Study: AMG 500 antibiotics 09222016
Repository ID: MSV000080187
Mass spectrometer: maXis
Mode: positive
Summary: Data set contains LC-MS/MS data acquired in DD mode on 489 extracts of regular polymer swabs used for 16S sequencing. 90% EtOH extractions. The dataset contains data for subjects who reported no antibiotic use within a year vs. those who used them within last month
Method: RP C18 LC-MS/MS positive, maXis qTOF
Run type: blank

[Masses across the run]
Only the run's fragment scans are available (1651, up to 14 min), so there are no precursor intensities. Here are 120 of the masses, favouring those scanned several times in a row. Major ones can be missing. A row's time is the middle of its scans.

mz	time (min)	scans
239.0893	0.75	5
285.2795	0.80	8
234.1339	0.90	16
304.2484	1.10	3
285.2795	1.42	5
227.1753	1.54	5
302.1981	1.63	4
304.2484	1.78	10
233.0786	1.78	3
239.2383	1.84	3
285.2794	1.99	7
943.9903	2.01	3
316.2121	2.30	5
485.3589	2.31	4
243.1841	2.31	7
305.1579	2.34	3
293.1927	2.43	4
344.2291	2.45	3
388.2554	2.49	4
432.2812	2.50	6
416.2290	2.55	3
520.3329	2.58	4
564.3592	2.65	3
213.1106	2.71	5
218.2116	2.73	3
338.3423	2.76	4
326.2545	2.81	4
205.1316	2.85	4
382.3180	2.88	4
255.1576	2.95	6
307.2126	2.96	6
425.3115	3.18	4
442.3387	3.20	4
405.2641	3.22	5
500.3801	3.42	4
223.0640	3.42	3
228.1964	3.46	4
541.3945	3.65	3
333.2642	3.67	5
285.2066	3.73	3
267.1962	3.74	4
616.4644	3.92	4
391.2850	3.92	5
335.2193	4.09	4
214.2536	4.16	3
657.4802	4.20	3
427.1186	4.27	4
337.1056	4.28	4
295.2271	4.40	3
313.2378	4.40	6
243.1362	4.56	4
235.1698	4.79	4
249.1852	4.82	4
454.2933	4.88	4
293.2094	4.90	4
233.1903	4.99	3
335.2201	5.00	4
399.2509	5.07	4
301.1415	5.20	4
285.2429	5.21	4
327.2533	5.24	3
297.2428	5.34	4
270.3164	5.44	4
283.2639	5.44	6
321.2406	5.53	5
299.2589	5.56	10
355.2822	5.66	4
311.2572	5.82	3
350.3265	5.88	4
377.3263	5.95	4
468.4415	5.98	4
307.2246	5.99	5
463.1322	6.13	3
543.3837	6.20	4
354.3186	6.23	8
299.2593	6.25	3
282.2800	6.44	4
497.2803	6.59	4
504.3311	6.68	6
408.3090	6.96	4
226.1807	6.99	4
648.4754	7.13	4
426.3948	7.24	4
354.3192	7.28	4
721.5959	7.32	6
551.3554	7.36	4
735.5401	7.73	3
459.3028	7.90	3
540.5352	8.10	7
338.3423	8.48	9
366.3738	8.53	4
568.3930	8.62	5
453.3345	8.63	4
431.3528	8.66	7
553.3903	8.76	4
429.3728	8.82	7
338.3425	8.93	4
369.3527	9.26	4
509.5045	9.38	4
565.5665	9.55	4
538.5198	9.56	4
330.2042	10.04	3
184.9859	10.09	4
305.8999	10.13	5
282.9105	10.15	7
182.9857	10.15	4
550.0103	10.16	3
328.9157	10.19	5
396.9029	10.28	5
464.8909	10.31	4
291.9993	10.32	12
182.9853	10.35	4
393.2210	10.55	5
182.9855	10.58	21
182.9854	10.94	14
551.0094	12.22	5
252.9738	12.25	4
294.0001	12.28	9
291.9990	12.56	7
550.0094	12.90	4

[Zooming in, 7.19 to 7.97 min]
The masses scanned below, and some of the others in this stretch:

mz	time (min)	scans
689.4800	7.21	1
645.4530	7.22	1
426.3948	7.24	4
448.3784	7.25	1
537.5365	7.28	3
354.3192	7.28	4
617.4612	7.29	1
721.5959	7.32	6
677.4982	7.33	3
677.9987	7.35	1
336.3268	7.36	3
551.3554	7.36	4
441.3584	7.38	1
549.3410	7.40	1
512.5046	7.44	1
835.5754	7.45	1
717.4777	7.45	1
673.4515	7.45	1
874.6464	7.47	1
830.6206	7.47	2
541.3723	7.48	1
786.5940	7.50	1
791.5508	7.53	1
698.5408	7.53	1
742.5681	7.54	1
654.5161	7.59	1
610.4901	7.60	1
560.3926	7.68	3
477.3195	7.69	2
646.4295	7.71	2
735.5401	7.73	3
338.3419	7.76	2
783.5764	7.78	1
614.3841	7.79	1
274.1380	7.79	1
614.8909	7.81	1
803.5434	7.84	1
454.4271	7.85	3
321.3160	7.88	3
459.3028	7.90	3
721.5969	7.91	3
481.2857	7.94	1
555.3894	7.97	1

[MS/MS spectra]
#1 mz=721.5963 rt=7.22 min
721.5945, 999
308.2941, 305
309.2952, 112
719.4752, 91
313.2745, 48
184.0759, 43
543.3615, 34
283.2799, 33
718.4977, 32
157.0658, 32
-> No confident formula. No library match.

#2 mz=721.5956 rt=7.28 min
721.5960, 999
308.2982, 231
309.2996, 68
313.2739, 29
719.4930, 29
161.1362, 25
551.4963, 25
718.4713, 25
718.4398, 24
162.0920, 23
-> No confident formula. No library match.

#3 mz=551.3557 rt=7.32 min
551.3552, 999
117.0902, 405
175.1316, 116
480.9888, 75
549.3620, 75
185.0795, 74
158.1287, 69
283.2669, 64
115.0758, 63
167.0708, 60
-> Fragments with one fitting formula: 115.0758 C6H11O2+. No confident formula. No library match.

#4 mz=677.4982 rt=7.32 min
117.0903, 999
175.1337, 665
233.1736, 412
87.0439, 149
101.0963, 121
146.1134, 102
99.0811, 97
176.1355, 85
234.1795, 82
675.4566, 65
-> Fragments with one fitting formula: 99.0811 C6H11O+, 87.0439 C4H7O2+. No confident formula. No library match.

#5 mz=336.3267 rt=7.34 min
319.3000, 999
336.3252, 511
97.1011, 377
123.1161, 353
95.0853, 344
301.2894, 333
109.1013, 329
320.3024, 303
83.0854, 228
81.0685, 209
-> Tentatively the lipid FA 22:2 amide (C22H41NO, [M+H]+). Confidence 0.66.
Peak assignments: 336.3252 = C22H42NO+ precursor | 319.3000 = C22H39O+ (NH3 lost) | 301.2894 = C22H37+ (H2O + NH3 lost) | 123.1161 = C9H15+ | 109.1013 = C8H13+ | 97.1011 = C7H13+ | 95.0853 = C7H11+ | 83.0854 = C6H11+

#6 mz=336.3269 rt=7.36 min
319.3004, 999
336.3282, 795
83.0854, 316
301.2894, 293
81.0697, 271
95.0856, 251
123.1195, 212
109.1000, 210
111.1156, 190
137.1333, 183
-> Tentatively the lipid FA 22:2 amide (C22H41NO, [M+H]+). Confidence 0.71.
Peak assignments: 336.3282 = C22H42NO+ precursor | 319.3004 = C22H39O+ (NH3 lost) | 301.2894 = C22H37+ (H2O + NH3 lost) | 137.1333 = C10H17+ | 95.0856 = C7H11+ | 83.0854 = C6H11+ | 81.0697 = C6H9+

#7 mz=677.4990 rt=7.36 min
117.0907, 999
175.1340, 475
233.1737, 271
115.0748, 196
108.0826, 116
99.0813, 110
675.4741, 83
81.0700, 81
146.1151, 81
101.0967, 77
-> Fragments with one fitting formula: 101.0967 C6H13O+, 99.0813 C6H11O+, 81.0700 C6H9+. No confident formula. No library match.

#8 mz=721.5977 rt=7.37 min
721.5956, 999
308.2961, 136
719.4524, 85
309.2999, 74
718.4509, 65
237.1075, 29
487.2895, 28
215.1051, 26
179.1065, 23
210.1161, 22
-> No confident formula. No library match.

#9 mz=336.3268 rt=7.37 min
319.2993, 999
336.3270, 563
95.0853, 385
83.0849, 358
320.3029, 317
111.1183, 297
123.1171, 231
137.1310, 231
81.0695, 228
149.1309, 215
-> Tentatively the lipid FA 22:2 amide (C22H41NO, [M+H]+).

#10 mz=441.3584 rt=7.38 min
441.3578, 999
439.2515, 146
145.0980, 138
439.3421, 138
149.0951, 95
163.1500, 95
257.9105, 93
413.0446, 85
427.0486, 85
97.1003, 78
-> Fragments with one fitting formula: 97.1003 C7H13+. No confident formula. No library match.

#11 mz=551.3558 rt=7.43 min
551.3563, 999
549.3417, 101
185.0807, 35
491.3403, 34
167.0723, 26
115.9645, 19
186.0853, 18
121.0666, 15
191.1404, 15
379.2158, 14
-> No confident formula. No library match.

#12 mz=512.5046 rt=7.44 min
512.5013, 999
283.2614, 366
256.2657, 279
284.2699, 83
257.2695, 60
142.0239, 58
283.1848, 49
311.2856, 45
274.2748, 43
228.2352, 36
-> Ion formula C32H66NO3+; adduct and structure open. Confidence 0.91.
Peak assignments: 512.5013 = C32H66NO3+ precursor | 283.2614 = C18H35O2+ | 274.2748 = C16H36NO2+

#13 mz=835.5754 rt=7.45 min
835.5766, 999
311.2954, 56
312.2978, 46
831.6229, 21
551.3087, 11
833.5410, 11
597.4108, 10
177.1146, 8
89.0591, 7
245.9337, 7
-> Ion formula C42H84NaO14+; adduct and structure open. Another ion of the same compound would help confirm this.

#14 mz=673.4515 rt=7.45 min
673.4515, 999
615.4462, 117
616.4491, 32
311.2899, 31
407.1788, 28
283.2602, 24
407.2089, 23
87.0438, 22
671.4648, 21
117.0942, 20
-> Fragments with one fitting formula: 87.0438 C4H7O2+. No confident formula. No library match.

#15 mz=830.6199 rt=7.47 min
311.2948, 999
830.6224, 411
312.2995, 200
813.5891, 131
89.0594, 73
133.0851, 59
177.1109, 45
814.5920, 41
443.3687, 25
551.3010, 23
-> Tentatively CCCCCCCCCCCCCCCCCC(=O)OCCOCCOCCOCCOCCOCCOCCOCCOCCOCCOCCOCCO or a related isomer (C42H84O14, [M+NH4]+). Confidence 0.52. Class: Fatty Acyls.
Candidates for C42H84O14 [M+NH4]+, with the chance of each: CCCCCCCCCCCCCCCCCC(=O)OCCOCCOCCOCCOCCOCCOCCOCCOCCOCCOCCOCCO: 42% | not listed: 58%
Peak assignments: 830.6224 = C42H88NO14+ precursor | 813.5891 = C42H85O14+ (NH3 lost) | 311.2948 = C20H39O2+ | 133.0851 = C6H13O3+ | 89.0594 = C4H9O2+

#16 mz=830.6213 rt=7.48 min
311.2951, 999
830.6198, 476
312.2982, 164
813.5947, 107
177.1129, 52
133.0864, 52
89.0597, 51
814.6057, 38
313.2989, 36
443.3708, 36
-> Tentatively CCCCCCCCCCCCCCCCCC(=O)OCCOCCOCCOCCOCCOCCOCCOCCOCCOCCOCCOCCO or a related isomer (C42H84O14, [M+NH4]+). Confidence 0.52. Class: Fatty Acyls.
Candidates for C42H84O14 [M+NH4]+, with the chance of each: CCCCCCCCCCCCCCCCCC(=O)OCCOCCOCCOCCOCCOCCOCCOCCOCCOCCOCCOCCO: 41% | not listed: 59%
Peak assignments: 830.6198 = C42H88NO14+ precursor | 813.5947 = C42H85O14+ (NH3 lost) | 311.2951 = C20H39O2+ | 177.1129 = C8H17O4+ | 133.0864 = C6H13O3+ | 89.0597 = C4H9O2+

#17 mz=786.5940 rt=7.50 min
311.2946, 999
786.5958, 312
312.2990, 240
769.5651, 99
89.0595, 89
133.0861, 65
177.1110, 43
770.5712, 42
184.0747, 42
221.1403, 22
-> Tentatively CCCCCCCCCCCCCCCCCC(=O)OCCOCCOCCOCCOCCOCCOCCOCCOCCOCCOCCO or a related isomer (C40H80O13, [M+NH4]+). Confidence 0.52. Class: Fatty Acyls.
Candidates for C40H80O13 [M+NH4]+, with the chance of each: CCCCCCCCCCCCCCCCCC(=O)OCCOCCOCCOCCOCCOCCOCCOCCOCCOCCOCCO: 39% | not listed: 61%
Peak assignments: 786.5958 = C40H84NO13+ precursor | 769.5651 = C40H81O13+ (NH3 lost) | 311.2946 = C20H39O2+ | 184.0747 = C12H10NO+ | 177.1110 = C8H17O4+ | 133.0861 = C6H13O3+ | 89.0595 = C4H9O2+

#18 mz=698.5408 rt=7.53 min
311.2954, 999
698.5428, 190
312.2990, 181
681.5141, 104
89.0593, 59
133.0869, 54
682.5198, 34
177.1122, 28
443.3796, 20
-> Likely CCCCCCCCCCCCCCCCCC(=O)OCCOCCOCCOCCOCCOCCOCCOCCOCCO or a close isomer (C36H72O11, [M+NH4]+). Confidence 0.70. Class: Fatty Acyls.
Peak assignments: 698.5428 = C36H76NO11+ precursor | 681.5141 = C36H73O11+ (NH3 lost) | 311.2954 = C20H39O2+ | 133.0869 = C6H13O3+ | 89.0593 = C4H9O2+

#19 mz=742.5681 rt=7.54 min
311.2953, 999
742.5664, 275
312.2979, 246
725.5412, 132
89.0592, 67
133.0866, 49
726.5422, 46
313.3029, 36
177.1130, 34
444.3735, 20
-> Tentatively CCCCCCCCCCCCCCCCCC(=O)OCCOCCOCCOCCOCCOCCOCCOCCOCCOCCO or a related isomer (C38H76O12, [M+NH4]+). Confidence 0.69. Class: Fatty Acyls.
Peak assignments: 742.5664 = C38H80NO12+ precursor | 725.5412 = C38H77O12+ (NH3 lost) | 311.2953 = C20H39O2+ | 133.0866 = C6H13O3+ | 89.0592 = C4H9O2+

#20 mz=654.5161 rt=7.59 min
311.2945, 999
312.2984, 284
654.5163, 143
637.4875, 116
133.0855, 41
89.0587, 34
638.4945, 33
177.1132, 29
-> Likely CCCCCCCCCCCCCCCCCC(=O)OCCOCCOCCOCCOCCOCCOCCOCCO or a close isomer (C34H68O10, [M+NH4]+). Confidence 0.73. Class: Fatty Acyls.
Peak assignments: 654.5163 = C34H72NO10+ precursor | 637.4875 = C34H69O10+ (NH3 lost) | 311.2945 = C20H39O2+

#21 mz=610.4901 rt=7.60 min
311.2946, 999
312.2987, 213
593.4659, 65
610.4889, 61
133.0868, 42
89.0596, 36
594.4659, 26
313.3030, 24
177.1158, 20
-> Tentatively CCCCCCCCCCCCCCCCCC(=O)OCCOCCOCCOCCOCCOCCOCCO or a related isomer (C32H64O9, [M+NH4]+). Confidence 0.58. Class: Fatty Acyls.
Peak assignments: 610.4889 = C32H68NO9+ precursor | 593.4659 = C32H65O9+ (NH3 lost) | 311.2946 = C20H39O2+

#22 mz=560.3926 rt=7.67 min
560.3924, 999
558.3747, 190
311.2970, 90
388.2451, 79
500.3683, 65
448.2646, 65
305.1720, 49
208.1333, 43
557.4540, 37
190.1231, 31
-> No confident formula. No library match.

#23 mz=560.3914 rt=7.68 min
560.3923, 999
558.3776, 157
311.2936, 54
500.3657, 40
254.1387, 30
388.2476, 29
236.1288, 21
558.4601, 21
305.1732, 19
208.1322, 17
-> No confident formula. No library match.

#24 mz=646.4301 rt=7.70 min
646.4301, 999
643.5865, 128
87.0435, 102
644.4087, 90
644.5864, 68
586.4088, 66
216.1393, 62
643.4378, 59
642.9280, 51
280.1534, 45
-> Precursor loses C2H4O2 to 586.4088. Fragments with one fitting formula: 87.0435 C4H7O2+. No confident formula. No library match.

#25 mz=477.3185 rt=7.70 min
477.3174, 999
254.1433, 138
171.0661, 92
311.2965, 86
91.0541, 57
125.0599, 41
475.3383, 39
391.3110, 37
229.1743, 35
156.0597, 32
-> Fragments with one fitting formula: 91.0541 C7H7+. No confident formula. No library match.

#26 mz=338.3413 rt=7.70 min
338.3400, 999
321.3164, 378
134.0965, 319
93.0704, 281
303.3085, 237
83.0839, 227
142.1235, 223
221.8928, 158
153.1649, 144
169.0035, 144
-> Best ion formula, uncertain: C22H44NO+.

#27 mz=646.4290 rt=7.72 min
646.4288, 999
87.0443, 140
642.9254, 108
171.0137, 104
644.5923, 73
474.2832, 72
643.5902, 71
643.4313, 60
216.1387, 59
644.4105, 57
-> Fragments with one fitting formula: 87.0443 C4H7O2+. No confident formula. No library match.

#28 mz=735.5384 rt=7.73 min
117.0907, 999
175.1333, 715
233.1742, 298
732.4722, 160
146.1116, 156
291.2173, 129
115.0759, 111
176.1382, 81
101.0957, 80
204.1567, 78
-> Fragments with one fitting formula: 115.0759 C6H11O2+. No confident formula. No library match.

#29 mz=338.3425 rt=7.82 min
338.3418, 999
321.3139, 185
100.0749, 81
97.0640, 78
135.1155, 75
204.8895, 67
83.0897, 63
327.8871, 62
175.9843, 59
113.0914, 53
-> Ion C22H44NO+, likely [M+H]+ of C22H43NO; structure open.

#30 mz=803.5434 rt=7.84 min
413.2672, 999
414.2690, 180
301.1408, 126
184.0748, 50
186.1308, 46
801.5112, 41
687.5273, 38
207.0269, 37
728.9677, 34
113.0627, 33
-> Best ion formula, uncertain: C48H76NaO8+. Confidence 0.84.
Peak assignments: 301.1408 = C16H22NaO4+

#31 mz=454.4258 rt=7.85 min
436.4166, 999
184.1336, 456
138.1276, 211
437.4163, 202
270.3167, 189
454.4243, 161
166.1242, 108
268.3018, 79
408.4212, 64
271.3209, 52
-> Tentatively 10-(octadecylamino)-10-oxodecanoic acid, CCCCCCCCCCCCCCCCCCNC(=O)CCCCCCCCC(=O)O or a related isomer (C28H55NO3, [M+H]+). Confidence 0.66. Class: Fatty Acyls.
Peak assignments: 454.4243 = C28H56NO3+ precursor | 436.4166 = C28H54NO2+ (H2O lost) | 408.4212 = C27H54NO+ (CH2O2 lost) | 270.3167 = C18H40N+ | 184.1336 = C10H18NO2+ | 138.1276 = C9H16N+

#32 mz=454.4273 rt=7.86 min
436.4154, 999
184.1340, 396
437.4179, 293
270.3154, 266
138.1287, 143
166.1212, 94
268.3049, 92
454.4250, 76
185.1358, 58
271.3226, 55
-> Tentatively 10-(octadecylamino)-10-oxodecanoic acid, CCCCCCCCCCCCCCCCCCNC(=O)CCCCCCCCC(=O)O or a related isomer (C28H55NO3, [M+H]+). Confidence 0.66. Class: Fatty Acyls.
Peak assignments: 454.4250 = C28H56NO3+ precursor | 436.4154 = C28H54NO2+ (H2O lost) | 270.3154 = C18H40N+ | 184.1340 = C10H18NO2+ | 138.1287 = C9H16N+

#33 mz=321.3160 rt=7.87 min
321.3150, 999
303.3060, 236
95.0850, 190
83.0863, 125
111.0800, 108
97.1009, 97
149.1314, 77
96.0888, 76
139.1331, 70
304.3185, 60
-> Ion formula C22H41O+; adduct and structure open. Confidence 0.90.
Peak assignments: 321.3150 = C22H41O+ precursor | 303.3060 = C22H39+ (H2O lost) | 149.1314 = C11H17+ | 111.0800 = C7H11O+ | 97.1009 = C7H13+ | 95.0850 = C7H11+ | 83.0863 = C6H11+

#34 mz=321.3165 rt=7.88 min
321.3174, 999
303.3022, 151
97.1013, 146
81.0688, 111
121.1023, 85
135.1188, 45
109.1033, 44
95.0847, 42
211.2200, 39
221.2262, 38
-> Fragments with one fitting formula: 97.1013 C7H13+. No confident formula. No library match.

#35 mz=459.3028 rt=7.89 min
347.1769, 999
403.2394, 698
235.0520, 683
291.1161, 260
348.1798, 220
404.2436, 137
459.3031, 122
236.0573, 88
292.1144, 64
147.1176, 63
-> Ion C28H44O3P+, likely [M+H]+ of C28H43O3P; structure open. Confidence 0.89. Class: Benzene and substituted derivatives.
Candidates for C28H43O3P [M+H]+, with the chance of each: bis(2,4-ditert-butylphenyl) hydrogen phosphite, CC(C)(C)c1ccc(OP(O)Oc2ccc(C(C)(C)C)cc2C(C)(C)C)c(C(C)(C)C)c1: 49% | bis(3,5-ditert-butylphenyl) hydrogen phosphite, CC(C)(C)c1cc(OP(O)Oc2cc(C(C)(C)C)cc(C(C)(C)C)c2)cc(C(C)(C)C)c1: 3% | bis(3,4-ditert-butylphenyl) hydrogen phosphite, CC(C)(C)c1ccc(OP(O)Oc2ccc(C(C)(C)C)c(C(C)(C)C)c2)cc1C(C)(C)C: 3% | not listed: 45%
Peak assignments: 403.2394 = C24H36O3P+ (C4H8 lost) | 347.1769 = C20H28O3P+ | 291.1161 = C16H20O3P+ | 235.0520 = C12H12O3P+ | 147.1176 = C11H15+

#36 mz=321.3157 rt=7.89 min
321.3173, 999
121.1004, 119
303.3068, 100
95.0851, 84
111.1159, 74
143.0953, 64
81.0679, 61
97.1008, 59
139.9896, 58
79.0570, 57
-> Fragments with one fitting formula: 121.1004 C9H13+, 111.1159 C8H15+, 97.1008 C7H13+, 95.0851 C7H11+. No confident formula. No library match.

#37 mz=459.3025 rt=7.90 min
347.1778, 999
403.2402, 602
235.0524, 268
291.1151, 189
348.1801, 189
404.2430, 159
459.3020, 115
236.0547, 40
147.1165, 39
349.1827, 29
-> Ion C28H44O3P+, likely [M+H]+ of C28H43O3P; structure open. Confidence 0.89. Class: Benzene and substituted derivatives.
Candidates for C28H43O3P [M+H]+, with the chance of each: bis(2,4-ditert-butylphenyl) hydrogen phosphite, CC(C)(C)c1ccc(OP(O)Oc2ccc(C(C)(C)C)cc2C(C)(C)C)c(C(C)(C)C)c1: 49% | bis(3,5-ditert-butylphenyl) hydrogen phosphite, CC(C)(C)c1cc(OP(O)Oc2cc(C(C)(C)C)cc(C(C)(C)C)c2)cc(C(C)(C)C)c1: 3% | bis(3,4-ditert-butylphenyl) hydrogen phosphite, CC(C)(C)c1ccc(OP(O)Oc2ccc(C(C)(C)C)c(C(C)(C)C)c2)cc1C(C)(C)C: 3% | not listed: 45%
Peak assignments: 459.3020 = C28H44O3P+ precursor | 403.2402 = C24H36O3P+ (C4H8 lost) | 347.1778 = C20H28O3P+ | 291.1151 = C16H20O3P+ | 235.0524 = C12H12O3P+

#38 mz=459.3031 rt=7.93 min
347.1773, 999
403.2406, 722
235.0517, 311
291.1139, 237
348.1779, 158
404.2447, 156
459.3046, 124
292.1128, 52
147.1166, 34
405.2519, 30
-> Ion C28H44O3P+, likely [M+H]+ of C28H43O3P; structure open. Confidence 0.88. Class: Benzene and substituted derivatives.
Candidates for C28H43O3P [M+H]+, with the chance of each: bis(2,4-ditert-butylphenyl) hydrogen phosphite, CC(C)(C)c1ccc(OP(O)Oc2ccc(C(C)(C)C)cc2C(C)(C)C)c(C(C)(C)C)c1: 49% | bis(3,5-ditert-butylphenyl) hydrogen phosphite, CC(C)(C)c1cc(OP(O)Oc2cc(C(C)(C)C)cc(C(C)(C)C)c2)cc(C(C)(C)C)c1: 3% | bis(3,4-ditert-butylphenyl) hydrogen phosphite, CC(C)(C)c1ccc(OP(O)Oc2ccc(C(C)(C)C)c(C(C)(C)C)c2)cc1C(C)(C)C: 3% | not listed: 45%
Peak assignments: 459.3046 = C28H44O3P+ precursor | 403.2406 = C24H36O3P+ (C4H8 lost) | 347.1773 = C20H28O3P+ | 291.1139 = C16H20O3P+ | 235.0517 = C12H12O3P+

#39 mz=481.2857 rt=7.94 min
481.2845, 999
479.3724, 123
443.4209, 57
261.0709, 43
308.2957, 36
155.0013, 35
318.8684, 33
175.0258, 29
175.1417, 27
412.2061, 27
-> Appears at about the same time as scan 35, and the two masses fit one molecule, C28H43O3P, as [M+H]+ there and [M+Na]+ here. The ion is then C28H43NaO3P+.

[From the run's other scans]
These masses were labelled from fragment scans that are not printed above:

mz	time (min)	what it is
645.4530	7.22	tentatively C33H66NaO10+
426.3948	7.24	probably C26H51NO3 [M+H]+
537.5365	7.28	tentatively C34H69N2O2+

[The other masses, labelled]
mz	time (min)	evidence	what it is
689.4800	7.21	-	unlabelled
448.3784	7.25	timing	probably [M+Na]+ of the molecule that gives 426.3948 (C26H51NO3)
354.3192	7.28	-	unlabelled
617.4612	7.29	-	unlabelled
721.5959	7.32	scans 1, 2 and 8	unlabelled
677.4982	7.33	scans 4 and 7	unlabelled
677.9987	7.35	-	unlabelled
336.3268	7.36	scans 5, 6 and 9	tentatively FA 22:2 amide, C22H41NO [M+H]+, usually a lab contaminant
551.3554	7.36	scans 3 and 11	unlabelled
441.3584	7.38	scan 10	unlabelled
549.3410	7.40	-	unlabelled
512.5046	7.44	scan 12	C32H66NO3+
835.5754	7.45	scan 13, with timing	probably [M+Na]+ of the molecule that gives 830.6206 (C42H84O14), usually a lab contaminant
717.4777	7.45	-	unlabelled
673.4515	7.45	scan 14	unlabelled
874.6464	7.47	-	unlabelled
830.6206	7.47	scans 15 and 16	tentatively CCCCCCCCCCCCCCCCCC(=O)OCCOCCOCCOCCOCCOCCOCCOCCOCCOCCOCCOCCO or an isomer, C42H84O14 [M+NH4]+, usually a lab contaminant
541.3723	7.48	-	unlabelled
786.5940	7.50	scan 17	tentatively CCCCCCCCCCCCCCCCCC(=O)OCCOCCOCCOCCOCCOCCOCCOCCOCCOCCOCCO or an isomer, C40H80O13 [M+NH4]+, usually a lab contaminant
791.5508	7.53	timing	probably [M+Na]+ of the molecule that gives 786.5940 (C40H80O13), usually a lab contaminant
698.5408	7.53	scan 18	likely CCCCCCCCCCCCCCCCCC(=O)OCCOCCOCCOCCOCCOCCOCCOCCOCCO or an isomer, C36H72O11 [M+NH4]+, usually a lab contaminant
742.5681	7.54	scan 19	tentatively CCCCCCCCCCCCCCCCCC(=O)OCCOCCOCCOCCOCCOCCOCCOCCOCCOCCO or an isomer, C38H76O12 [M+NH4]+, usually a lab contaminant
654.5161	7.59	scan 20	likely CCCCCCCCCCCCCCCCCC(=O)OCCOCCOCCOCCOCCOCCOCCOCCO or an isomer, C34H68O10 [M+NH4]+, usually a lab contaminant
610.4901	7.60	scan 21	tentatively CCCCCCCCCCCCCCCCCC(=O)OCCOCCOCCOCCOCCOCCOCCO or an isomer, C32H64O9 [M+NH4]+, usually a lab contaminant
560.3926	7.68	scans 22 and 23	unlabelled
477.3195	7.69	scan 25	unlabelled
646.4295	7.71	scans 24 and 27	unlabelled
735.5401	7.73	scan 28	unlabelled
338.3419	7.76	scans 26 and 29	probably C22H43NO [M+H]+
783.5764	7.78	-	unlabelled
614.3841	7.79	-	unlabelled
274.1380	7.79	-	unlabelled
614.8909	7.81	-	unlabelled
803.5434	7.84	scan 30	tentatively C48H76NaO8+
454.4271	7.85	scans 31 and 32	tentatively 10-(octadecylamino)-10-oxodecanoic acid or an isomer, C28H55NO3 [M+H]+, usually a lab contaminant
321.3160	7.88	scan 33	C22H41O+
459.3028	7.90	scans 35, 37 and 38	probably C28H43O3P [M+H]+
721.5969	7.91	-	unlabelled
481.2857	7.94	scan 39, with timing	probably [M+Na]+ of the molecule that gives 459.3028 (C28H43O3P)
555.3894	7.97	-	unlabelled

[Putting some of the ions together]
- At 7.24 min, 2 masses probably come from one molecule, C26H51NO3: 426.3948 [M+H]+ and 448.3784 [M+Na]+.
- At 7.47 min, 2 masses probably come from one molecule, tentatively CCCCCCCCCCCCCCCCCC(=O)OCCOCCOCCOCCOCCOCCOCCOCCOCCOCCOCCOCCO or an isomer (C42H84O14), usually a lab contaminant: 830.6206 [M+NH4]+ and 835.5754 [M+Na]+.
- At 7.50 min, 2 masses probably come from one molecule, tentatively CCCCCCCCCCCCCCCCCC(=O)OCCOCCOCCOCCOCCOCCOCCOCCOCCOCCOCCO or an isomer (C40H80O13), usually a lab contaminant: 786.5940 [M+NH4]+ and 791.5508 [M+Na]+.
- At 7.90 min, 2 masses probably come from one molecule, C28H43O3P: 459.3028 [M+H]+ and 481.2857 [M+Na]+.